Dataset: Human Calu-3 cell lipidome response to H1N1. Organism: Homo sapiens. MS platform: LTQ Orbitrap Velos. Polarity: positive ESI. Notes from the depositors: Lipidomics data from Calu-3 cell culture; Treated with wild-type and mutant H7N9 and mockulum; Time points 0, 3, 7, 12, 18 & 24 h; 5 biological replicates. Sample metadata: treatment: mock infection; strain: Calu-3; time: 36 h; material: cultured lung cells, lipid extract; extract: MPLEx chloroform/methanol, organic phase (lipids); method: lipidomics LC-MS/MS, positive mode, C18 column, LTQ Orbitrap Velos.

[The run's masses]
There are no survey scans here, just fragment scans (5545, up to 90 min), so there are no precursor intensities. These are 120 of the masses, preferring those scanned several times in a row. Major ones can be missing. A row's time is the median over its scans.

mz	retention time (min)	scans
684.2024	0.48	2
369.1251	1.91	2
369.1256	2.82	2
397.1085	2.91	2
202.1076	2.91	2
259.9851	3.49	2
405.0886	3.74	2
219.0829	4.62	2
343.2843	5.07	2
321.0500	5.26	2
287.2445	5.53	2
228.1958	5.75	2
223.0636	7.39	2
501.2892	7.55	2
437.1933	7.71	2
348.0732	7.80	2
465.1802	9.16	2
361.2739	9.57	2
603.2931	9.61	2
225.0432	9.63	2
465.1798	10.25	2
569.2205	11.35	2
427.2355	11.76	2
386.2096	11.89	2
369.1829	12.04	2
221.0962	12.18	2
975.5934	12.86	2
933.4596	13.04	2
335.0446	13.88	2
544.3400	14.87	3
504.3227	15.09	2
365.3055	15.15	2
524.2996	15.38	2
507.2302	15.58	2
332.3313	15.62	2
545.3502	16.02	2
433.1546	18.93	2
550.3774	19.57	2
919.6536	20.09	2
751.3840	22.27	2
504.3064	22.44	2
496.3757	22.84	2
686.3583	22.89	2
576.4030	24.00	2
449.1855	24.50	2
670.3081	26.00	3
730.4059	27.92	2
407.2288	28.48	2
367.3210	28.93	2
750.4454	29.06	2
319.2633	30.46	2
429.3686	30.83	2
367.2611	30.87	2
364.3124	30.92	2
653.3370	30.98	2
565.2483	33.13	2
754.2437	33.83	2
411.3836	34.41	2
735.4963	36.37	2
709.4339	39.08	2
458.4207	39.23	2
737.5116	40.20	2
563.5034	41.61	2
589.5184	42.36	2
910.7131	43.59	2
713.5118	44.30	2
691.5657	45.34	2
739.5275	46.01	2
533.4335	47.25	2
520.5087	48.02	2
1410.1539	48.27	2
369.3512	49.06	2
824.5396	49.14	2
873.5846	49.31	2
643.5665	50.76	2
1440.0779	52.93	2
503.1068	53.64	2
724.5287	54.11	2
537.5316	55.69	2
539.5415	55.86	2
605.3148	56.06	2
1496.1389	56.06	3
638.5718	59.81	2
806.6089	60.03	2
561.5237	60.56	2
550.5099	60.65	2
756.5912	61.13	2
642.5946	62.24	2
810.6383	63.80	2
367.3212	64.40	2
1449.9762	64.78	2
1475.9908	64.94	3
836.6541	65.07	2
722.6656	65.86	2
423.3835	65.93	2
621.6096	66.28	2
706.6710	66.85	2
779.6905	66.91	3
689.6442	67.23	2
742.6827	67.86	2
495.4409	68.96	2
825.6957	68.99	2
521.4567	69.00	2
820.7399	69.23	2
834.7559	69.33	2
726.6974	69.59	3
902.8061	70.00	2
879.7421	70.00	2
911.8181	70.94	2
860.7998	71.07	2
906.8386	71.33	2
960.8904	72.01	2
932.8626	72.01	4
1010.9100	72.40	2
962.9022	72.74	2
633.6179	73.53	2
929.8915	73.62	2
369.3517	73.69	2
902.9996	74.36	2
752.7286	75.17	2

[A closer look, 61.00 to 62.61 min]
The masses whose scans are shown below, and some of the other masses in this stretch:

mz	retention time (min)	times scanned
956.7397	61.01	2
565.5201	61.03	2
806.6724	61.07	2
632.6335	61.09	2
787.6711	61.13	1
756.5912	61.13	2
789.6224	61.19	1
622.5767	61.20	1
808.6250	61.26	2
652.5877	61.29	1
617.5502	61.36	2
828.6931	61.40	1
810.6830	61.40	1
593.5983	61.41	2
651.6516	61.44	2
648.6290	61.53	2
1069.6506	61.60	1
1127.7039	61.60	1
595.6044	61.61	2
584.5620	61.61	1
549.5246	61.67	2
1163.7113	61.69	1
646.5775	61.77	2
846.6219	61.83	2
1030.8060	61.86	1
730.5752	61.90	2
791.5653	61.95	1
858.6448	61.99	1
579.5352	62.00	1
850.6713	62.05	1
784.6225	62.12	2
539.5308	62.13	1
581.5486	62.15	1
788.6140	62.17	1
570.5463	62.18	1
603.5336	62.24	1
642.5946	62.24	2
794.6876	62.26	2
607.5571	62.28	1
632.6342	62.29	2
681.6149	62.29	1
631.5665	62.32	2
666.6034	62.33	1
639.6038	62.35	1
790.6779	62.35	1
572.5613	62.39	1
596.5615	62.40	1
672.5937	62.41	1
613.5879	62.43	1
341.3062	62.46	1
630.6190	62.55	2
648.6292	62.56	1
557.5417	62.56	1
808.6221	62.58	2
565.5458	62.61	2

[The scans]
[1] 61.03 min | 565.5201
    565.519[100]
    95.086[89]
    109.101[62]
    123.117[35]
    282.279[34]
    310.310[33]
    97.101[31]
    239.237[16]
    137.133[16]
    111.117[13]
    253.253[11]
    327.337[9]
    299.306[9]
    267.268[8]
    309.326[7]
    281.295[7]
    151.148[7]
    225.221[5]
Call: Tentative composition C36H69O4+.
Peak formulas, by exact mass:
565.519 C36H69O4+ precursor
267.268 C18H35O+
253.253 C17H33O+
239.237 C16H31O+
225.221 C15H29O+
151.148 C11H19+
137.133 C10H17+
123.117 C9H15+
111.117 C8H15+
109.101 C8H13+
97.101 C7H13+
95.086 C7H11+

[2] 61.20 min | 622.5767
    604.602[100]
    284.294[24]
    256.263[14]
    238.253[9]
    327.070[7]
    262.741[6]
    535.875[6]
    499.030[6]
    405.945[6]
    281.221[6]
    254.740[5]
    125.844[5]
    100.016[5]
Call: Ion formula C39H76NO4+; adduct and structure open. This ion alone may not settle the call. Some main peaks are unassigned, so the spectrum may be mixed.

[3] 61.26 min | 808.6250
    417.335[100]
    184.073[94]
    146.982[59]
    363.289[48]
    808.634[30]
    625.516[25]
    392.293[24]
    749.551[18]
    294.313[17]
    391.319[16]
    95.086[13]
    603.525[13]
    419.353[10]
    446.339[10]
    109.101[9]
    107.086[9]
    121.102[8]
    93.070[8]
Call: Ion formula C47H87NO7P+; adduct and structure open. Likely class: Glycerophospholipids.
Peak formulas, by exact mass:
625.516 C34H74O7P+
446.339 C24H49NO4P+
419.353 C27H47O3+
417.335 C27H45O3+
391.319 C25H43O3+
363.289 C23H39O3+
184.073 C5H15NO4P+
121.102 C9H13+
109.101 C8H13+
107.086 C8H11+
95.086 C7H11+
93.070 C7H9+

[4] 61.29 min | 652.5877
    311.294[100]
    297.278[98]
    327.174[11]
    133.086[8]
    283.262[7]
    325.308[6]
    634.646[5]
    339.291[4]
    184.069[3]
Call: C40H78NO5+ fits the precursor's mass; [M+NH4]+ of C40H74O5. Structure not assigned.
Peak formulas, by exact mass:
311.294 C20H39O2+
297.278 C19H37O2+
283.262 C18H35O2+

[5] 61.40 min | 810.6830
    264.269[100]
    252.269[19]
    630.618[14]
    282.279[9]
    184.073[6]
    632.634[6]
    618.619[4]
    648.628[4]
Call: Fragments are those of a hexosylceramide. Mass fits HexCer 18:1;O2/24:1, C48H91NO8, as [M+H]+. Double-bond positions are not determined.
Peak formulas, by exact mass:
632.634 C42H82NO2+
630.618 C42H80NO2+
282.279 C18H36NO+
264.269 C18H34N+
252.269 C17H34N+

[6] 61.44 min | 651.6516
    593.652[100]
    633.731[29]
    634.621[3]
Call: Reads as inorganic or metal-containing ion.

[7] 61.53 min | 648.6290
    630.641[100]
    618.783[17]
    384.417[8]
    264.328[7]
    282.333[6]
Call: Ion formula C42H82NO3+; adduct and structure open. This scan alone may not settle the call. Some main peaks are unassigned, so the spectrum may be mixed.

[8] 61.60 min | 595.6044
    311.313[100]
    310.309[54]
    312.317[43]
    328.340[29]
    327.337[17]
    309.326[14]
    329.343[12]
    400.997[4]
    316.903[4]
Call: Tentative composition C38H77N2O2+. The selected precursor is its M+2 isotope peak.

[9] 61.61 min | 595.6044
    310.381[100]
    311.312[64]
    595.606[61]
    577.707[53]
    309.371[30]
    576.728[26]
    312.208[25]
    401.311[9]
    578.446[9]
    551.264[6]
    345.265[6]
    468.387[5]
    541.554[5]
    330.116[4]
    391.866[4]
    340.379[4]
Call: Tentative composition C38H77N2O2+. The selected precursor is its M+2 isotope peak.

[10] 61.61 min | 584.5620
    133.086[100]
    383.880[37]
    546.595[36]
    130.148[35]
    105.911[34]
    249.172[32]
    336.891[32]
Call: Tentative composition C36H74NO4+.

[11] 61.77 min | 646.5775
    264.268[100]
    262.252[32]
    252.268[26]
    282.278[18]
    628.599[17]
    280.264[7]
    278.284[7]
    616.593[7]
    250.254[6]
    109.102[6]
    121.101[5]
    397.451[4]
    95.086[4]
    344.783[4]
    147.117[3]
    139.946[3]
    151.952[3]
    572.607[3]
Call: Tentative composition C41H76NO4+.
Peak formulas, by exact mass:
282.278 C18H36NO+
280.264 C18H34NO+
278.284 C19H36N+
264.268 C18H34N+
262.252 C18H32N+
252.268 C17H34N+
250.254 C17H32N+
121.101 C9H13+
109.102 C8H13+
Possible structures for C41H75NO4 [M+H]+ (probability):
CCCCCCCCCCCCCC=CC(O)C(CO)NC(=O)CCCCCCCCCCCCc1oc(CCCCC)cc1C (in silico), p=0.13
not listed, p=0.87

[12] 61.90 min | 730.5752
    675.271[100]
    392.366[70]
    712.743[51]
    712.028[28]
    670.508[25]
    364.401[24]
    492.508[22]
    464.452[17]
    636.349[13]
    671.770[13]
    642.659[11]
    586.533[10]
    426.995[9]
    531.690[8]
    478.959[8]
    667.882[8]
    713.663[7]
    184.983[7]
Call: Tentative composition C41H81NO7P+.

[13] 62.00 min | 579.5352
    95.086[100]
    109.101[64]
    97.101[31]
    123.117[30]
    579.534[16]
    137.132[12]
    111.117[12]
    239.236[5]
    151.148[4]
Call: Ion formula C37H71O4+; adduct and structure open. Likely class: Glycerolipids.
Peak formulas, by exact mass:
579.534 C37H71O4+ precursor
239.236 C16H31O+
151.148 C11H19+
137.132 C10H17+
123.117 C9H15+
111.117 C8H15+
109.101 C8H13+
97.101 C7H13+
95.086 C7H11+

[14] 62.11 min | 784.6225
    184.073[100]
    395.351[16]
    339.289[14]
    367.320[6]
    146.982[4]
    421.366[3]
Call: Ion formula C45H87NO7P+; adduct and structure open. Likely class: Glycerophospholipids.
Peak formulas, by exact mass:
395.351 C25H47O3+
367.320 C23H43O3+
339.289 C21H39O3+
184.073 C5H15NO4P+

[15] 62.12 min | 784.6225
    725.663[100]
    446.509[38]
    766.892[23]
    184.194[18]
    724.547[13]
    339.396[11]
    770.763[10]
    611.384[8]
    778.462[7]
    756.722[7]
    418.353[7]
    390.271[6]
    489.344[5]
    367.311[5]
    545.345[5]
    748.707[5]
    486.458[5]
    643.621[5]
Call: Tentative composition C45H87NO7P+. Some main peaks are unassigned, so the spectrum may be mixed.

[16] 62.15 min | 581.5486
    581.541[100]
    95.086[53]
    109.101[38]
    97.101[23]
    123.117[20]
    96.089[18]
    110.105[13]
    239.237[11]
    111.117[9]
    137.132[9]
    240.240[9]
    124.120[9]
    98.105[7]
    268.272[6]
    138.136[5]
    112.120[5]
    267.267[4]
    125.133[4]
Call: Low-mass fragments fit 137.132 C10H17+, 125.133 C9H17+, 123.117 C9H15+, 111.117 C8H15+, 109.101 C8H13+, 97.101 C7H13+, 95.086 C7H11+. Candidate ion formulas, none certain: C37H73O4+, score 0.15. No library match.

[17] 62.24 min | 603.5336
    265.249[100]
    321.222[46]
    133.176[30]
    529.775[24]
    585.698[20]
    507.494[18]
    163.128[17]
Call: Tentative composition C37H72NaO4+. This ion alone may not settle the call.

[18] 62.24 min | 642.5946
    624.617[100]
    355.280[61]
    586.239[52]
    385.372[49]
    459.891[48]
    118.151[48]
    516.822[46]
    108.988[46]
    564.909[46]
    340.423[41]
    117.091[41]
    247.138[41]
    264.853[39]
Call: Tentative composition C39H78NO5+. The selected precursor is its M+2 isotope peak.

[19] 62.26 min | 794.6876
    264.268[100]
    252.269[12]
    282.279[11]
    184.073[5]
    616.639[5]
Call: Ion C48H92NO7+, likely [M+H-H2O]+ of C48H93NO8; structure open. Likely class: Sphingolipids.
Peak formulas, by exact mass:
616.639 C42H82NO+
282.279 C18H36NO+
264.268 C18H34N+
252.269 C17H34N+

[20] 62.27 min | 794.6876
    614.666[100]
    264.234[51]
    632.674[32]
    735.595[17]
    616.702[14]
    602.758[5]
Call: Ion formula C48H92NO7+; adduct and structure open. This scan alone may not settle the call.

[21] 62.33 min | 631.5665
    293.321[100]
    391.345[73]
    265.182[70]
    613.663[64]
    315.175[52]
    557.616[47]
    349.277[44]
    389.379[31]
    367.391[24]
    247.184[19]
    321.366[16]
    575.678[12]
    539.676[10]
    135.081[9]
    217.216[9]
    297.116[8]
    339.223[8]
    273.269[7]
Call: Tentative composition C41H75O4+.

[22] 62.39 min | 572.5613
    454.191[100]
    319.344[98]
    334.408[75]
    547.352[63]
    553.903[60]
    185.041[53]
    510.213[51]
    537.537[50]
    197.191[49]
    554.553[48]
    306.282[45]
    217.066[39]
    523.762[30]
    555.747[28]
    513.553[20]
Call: Tentative composition C35H74NO4+.

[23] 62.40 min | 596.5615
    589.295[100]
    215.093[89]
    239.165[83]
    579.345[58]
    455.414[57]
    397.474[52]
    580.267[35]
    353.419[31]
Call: Tentative composition C37H74NO4+.

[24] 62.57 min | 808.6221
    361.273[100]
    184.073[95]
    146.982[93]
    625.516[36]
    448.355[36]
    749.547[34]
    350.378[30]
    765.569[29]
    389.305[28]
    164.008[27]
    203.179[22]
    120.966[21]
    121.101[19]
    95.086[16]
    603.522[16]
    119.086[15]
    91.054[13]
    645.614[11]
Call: Ion formula C47H87NO7P+; adduct and structure open. Likely class: Glycerophospholipids.
Peak formulas, by exact mass:
765.569 C44H80NO7P+•
749.547 C44H78O7P+
625.516 C34H74O7P+
603.522 C38H69NO4+•
448.355 C24H51NO4P+
389.305 C25H41O3+
361.273 C23H37O3+
350.378 C24H48N+
203.179 C15H23+
184.073 C5H15NO4P+
121.101 C9H13+
119.086 C9H11+
95.086 C7H11+
91.054 C7H7+

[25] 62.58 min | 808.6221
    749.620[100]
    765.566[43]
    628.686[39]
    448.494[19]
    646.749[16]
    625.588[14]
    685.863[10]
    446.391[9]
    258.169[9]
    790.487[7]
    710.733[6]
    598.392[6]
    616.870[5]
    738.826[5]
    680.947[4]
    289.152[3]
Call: Tentative composition C47H87NO7P+. Likely class: Glycerophospholipids. This scan alone may not settle the call.
Peak formulas, by exact mass:
765.566 C44H80NO7P+•
749.620 C46H86O5P+

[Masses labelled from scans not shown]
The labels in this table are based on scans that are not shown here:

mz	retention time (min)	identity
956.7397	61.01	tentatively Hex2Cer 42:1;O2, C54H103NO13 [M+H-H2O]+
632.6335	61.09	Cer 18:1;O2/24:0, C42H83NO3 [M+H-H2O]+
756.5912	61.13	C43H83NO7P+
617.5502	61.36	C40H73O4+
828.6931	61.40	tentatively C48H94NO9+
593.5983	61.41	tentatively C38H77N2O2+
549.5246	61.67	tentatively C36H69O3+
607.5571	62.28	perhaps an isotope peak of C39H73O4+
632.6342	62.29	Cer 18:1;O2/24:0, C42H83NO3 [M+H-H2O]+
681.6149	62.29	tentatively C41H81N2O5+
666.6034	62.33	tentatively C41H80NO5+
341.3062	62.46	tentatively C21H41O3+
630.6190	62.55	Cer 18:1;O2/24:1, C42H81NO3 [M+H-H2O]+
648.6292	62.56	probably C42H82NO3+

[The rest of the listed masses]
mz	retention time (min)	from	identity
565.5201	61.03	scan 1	tentatively C36H69O4+
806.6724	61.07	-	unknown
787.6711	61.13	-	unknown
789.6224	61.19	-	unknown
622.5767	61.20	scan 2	probably C39H76NO4+ (the spectrum may be mixed)
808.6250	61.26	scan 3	C47H87NO7P+
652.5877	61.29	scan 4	probably C40H74O5 [M+NH4]+
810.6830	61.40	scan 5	HexCer 18:1;O2/24:1, C48H91NO8 [M+H]+
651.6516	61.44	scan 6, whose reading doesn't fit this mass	unknown
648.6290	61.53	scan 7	probably C42H82NO3+ (the spectrum may be mixed)
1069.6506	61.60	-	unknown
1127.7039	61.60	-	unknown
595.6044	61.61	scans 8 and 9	perhaps an isotope peak of C38H77N2O2+
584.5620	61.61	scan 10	tentatively C36H74NO4+
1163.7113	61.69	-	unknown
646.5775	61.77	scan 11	tentatively C41H76NO4+
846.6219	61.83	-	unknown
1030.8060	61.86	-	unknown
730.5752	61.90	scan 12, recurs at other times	tentatively C41H81NO7P+ (perhaps background, or a peak's tail)
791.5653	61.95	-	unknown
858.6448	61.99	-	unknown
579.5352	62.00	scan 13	C37H71O4+
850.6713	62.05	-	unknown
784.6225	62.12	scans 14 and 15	C45H87NO7P+
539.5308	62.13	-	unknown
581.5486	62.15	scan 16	unknown
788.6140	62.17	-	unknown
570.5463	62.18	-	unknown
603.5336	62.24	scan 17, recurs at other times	tentatively C37H72NaO4+ (perhaps background, or a peak's tail)
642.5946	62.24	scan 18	perhaps an isotope peak of C39H78NO5+
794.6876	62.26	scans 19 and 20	probably C48H93NO8 [M+H-H2O]+
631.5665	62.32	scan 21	tentatively C41H75O4+
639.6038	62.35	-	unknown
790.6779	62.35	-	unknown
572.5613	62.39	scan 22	tentatively C35H74NO4+
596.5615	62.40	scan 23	tentatively C37H74NO4+
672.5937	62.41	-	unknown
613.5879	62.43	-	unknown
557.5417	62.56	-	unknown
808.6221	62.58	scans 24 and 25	C47H87NO7P+
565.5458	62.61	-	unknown